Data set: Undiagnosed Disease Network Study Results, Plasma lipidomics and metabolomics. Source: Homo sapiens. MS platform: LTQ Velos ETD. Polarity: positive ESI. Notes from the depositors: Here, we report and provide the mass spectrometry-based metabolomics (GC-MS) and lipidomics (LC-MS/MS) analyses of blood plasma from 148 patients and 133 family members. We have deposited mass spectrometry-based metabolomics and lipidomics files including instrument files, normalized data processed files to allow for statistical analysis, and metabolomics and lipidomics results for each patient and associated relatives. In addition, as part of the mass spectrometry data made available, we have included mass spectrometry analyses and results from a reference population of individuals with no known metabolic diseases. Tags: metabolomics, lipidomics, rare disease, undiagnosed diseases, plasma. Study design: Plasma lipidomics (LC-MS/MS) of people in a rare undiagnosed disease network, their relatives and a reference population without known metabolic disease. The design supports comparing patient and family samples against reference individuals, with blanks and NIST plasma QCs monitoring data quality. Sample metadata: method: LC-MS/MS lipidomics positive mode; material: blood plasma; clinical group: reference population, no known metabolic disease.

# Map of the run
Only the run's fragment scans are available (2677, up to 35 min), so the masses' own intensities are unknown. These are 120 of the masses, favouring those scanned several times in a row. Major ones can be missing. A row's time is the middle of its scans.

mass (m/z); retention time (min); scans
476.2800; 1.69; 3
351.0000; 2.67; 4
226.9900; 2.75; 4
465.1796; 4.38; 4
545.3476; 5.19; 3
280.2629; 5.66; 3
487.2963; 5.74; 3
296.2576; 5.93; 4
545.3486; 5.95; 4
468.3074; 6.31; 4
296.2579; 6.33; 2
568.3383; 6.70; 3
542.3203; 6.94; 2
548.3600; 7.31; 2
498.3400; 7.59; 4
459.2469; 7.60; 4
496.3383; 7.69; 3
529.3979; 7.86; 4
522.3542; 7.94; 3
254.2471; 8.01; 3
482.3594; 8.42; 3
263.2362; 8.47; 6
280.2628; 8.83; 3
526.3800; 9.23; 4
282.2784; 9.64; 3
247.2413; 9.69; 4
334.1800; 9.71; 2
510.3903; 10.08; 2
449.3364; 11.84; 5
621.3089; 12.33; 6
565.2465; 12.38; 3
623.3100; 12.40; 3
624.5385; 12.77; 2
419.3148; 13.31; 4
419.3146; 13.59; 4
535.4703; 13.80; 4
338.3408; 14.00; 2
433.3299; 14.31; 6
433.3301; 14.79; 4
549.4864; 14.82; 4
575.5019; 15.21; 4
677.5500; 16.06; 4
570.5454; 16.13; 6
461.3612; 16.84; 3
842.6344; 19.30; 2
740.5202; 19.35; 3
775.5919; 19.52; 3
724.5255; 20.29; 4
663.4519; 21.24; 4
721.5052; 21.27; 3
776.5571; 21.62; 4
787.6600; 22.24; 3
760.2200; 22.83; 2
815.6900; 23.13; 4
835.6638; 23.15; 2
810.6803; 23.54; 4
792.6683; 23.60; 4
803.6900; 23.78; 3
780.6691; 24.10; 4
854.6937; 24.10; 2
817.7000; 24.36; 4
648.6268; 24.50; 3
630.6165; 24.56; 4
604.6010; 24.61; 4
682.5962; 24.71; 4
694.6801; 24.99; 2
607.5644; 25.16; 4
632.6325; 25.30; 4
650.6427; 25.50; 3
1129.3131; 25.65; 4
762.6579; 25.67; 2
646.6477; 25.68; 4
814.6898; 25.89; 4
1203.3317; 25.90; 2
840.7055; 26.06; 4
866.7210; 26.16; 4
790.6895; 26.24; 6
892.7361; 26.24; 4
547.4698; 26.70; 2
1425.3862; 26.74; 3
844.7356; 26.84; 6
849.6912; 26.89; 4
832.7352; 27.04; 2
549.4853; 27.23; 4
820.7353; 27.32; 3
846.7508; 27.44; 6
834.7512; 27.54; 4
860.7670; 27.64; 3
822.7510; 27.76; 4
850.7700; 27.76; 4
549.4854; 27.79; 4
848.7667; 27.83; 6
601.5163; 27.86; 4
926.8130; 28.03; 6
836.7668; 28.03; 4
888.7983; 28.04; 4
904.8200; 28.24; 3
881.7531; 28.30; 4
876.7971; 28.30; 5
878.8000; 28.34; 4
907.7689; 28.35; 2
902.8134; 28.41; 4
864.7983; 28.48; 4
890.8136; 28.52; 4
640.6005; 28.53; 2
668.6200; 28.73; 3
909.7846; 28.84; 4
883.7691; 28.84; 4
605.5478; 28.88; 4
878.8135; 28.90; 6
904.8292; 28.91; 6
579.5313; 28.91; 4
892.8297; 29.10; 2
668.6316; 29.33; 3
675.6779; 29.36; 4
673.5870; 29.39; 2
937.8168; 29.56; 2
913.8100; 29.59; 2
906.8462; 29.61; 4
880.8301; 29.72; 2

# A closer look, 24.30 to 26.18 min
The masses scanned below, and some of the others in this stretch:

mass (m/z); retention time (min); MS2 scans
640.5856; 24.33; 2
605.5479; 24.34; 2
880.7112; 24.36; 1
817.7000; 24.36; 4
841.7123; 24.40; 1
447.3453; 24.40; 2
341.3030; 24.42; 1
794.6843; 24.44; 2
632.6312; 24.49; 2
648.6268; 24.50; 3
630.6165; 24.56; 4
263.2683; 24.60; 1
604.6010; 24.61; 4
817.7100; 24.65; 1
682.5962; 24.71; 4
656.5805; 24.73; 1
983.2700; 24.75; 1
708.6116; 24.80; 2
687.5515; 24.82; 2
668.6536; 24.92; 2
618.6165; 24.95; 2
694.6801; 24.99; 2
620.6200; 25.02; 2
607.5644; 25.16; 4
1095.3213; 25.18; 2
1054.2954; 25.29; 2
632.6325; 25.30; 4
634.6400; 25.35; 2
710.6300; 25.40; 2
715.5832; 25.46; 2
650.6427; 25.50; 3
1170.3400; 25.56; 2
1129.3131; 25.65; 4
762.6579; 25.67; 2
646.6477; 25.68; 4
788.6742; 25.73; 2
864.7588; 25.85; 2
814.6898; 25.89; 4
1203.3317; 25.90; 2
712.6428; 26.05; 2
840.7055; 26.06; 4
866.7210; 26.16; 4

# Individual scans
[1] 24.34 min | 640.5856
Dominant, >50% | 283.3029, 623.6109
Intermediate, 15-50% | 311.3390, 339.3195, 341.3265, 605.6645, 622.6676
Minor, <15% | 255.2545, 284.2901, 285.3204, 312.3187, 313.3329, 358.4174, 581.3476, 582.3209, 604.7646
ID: Ion formula probably C39H78NO5+. Much of the strong signal is not assigned to this ion.

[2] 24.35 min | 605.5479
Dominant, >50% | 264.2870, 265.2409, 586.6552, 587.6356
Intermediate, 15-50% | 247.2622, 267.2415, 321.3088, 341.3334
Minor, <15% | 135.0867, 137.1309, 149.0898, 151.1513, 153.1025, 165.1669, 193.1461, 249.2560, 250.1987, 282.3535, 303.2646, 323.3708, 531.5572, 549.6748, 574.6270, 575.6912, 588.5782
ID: Ion formula probably C39H73O4+. A better scan would help confirm this.

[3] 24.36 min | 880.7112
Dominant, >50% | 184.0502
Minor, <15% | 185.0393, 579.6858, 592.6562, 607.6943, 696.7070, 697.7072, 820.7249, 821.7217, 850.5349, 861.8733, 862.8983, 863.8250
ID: Ion formula C52H99NO7P+; adduct and structure open. A better scan would help confirm this.

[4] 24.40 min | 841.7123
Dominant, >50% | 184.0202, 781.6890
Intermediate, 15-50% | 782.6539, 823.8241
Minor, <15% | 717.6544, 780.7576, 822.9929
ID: Ion formula probably C49H98N2O6P+. A better scan would help confirm this.

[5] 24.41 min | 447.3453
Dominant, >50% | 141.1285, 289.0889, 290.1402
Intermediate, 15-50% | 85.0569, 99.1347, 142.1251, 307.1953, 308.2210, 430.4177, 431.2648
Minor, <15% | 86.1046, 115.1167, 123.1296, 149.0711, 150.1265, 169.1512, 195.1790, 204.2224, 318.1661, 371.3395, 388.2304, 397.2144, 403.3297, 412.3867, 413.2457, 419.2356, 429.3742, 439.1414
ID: Ion formula probably C28H47O4+. A better scan would help confirm this. Much of the strong signal is not assigned to this ion.

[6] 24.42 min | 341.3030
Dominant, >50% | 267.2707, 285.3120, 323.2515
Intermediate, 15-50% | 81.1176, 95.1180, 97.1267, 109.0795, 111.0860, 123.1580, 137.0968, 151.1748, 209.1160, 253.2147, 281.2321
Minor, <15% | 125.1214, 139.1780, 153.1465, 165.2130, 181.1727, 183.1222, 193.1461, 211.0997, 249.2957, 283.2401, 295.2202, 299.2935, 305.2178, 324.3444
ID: Ion formula probably C21H41O3+. A better scan would help confirm this. Much of the strong signal is not assigned to this ion.

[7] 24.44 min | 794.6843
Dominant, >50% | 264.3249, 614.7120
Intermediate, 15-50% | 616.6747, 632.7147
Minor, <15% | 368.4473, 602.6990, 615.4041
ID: Ion formula C48H92NO7+; adduct and structure open. A better scan would help confirm this. Much of the strong signal is not assigned to this ion.

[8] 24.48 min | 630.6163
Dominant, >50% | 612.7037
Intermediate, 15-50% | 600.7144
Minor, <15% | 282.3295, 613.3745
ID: Ion formula C42H80NO2+; adduct and structure open. A better scan would help confirm this. Much of the strong signal is not assigned to this ion.

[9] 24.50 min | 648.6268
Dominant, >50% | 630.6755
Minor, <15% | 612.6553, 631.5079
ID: Reads as inorganic or metal-containing ion.

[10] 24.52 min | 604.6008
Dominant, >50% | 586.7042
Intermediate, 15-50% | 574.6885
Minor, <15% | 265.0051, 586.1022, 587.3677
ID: Ion formula C40H78NO2+; adduct and structure open. A better scan would help confirm this. Much of the strong signal is not assigned to this ion.

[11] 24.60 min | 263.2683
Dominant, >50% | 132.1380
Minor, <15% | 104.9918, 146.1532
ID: Ion formula probably C14H35N2O2+.
Peak assignments: 132.1380 C7H18NO+

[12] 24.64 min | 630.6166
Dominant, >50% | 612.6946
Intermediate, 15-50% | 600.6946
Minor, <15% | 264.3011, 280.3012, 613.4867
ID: Ion formula probably C42H80NO2+. A better scan would help confirm this. Much of the strong signal is not assigned to this ion.

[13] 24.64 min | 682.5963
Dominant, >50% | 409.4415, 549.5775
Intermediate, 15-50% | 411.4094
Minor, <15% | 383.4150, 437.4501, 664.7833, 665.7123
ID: Ion formula C41H80NO6+; adduct and structure open. A better scan would help confirm this.

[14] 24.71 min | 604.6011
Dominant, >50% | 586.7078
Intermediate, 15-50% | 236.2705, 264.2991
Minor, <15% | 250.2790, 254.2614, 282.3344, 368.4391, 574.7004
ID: Ion formula C40H78NO2+; adduct and structure open. A better scan would help confirm this. Much of the strong signal is not assigned to this ion.

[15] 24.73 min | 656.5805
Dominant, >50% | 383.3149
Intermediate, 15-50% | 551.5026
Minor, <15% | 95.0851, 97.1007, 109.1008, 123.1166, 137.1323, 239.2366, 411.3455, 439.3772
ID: C39H78NO6+; most likely C39H74O6 as [M+NH4]+. No structure assigned. Likely class: Glycerolipids.
Peak assignments: 551.5026 C35H67O4+ | 383.3149 C23H43O4+ | 239.2366 C16H31O+ | 123.1166 C9H15+ | 109.1008 C8H13+ | 95.0851 C7H11+

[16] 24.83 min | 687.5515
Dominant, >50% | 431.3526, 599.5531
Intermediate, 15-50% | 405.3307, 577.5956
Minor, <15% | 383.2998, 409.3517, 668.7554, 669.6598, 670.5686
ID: Ion formula C41H76NaO6+; adduct and structure open. A better scan would help confirm this.

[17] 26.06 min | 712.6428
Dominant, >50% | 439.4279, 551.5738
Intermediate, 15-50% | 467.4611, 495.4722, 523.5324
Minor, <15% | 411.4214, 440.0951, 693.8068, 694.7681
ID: Ion formula C43H86NO6+; adduct and structure open. A better scan would help confirm this. Much of the strong signal is not assigned to this ion.

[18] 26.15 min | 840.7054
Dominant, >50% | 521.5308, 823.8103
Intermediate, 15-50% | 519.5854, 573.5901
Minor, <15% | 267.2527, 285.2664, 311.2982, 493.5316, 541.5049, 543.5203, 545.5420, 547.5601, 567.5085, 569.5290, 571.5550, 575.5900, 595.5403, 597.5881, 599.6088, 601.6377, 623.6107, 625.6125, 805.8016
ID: Ion formula probably C53H94NO6+.

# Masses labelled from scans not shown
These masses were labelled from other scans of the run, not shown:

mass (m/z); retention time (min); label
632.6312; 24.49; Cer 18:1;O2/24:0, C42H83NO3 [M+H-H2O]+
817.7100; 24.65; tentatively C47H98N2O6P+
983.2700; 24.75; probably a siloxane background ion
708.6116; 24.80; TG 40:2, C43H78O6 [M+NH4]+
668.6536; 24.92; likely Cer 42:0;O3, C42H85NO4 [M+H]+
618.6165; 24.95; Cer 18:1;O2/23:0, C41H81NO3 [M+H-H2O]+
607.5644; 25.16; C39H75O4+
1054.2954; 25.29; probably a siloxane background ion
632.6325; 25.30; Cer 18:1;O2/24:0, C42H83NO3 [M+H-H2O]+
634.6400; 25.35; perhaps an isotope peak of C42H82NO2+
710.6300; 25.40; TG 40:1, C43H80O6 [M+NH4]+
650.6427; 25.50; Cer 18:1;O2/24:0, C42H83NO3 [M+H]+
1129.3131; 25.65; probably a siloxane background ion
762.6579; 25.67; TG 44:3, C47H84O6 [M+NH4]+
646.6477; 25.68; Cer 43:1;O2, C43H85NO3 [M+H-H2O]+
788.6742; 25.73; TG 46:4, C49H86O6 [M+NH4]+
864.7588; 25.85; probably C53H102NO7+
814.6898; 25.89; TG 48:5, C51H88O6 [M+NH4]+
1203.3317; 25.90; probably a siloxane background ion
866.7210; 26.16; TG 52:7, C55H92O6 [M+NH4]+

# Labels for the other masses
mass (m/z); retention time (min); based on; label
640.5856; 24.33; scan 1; tentatively C39H78NO5+ (the spectrum may be mixed)
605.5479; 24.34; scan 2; tentatively C39H73O4+
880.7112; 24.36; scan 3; probably C52H99NO7P+
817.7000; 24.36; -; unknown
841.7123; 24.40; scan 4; tentatively C49H98N2O6P+
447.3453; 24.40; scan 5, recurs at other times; tentatively C28H47O4+ (the spectrum may be mixed) (perhaps background, or a peak's tail)
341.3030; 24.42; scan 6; tentatively C21H41O3+ (the spectrum may be mixed)
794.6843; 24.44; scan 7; probably C48H92NO7+ (the spectrum may be mixed)
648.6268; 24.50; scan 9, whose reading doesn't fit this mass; unknown
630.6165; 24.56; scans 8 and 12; probably C42H80NO2+ (the spectrum may be mixed)
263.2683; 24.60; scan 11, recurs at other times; tentatively C14H35N2O2+ (perhaps background, or a peak's tail)
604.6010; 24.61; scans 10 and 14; probably C40H78NO2+ (the spectrum may be mixed)
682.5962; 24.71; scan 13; probably C41H80NO6+
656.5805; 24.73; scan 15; probably C39H74O6 [M+NH4]+
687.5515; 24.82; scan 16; probably C41H76NaO6+
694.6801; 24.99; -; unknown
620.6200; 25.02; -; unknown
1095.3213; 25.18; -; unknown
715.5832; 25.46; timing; probably [M+Na]+ of the molecule that gives 710.6300 (TG 40:1)
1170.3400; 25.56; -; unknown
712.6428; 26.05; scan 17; probably C43H86NO6+ (the spectrum may be mixed)
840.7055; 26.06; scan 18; tentatively C53H94NO6+

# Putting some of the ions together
- At 25.40 min, 2 masses probably come from one molecule, TG 40:1 (C43H80O6): 710.6300 [M+NH4]+ and 715.5832 [M+Na]+.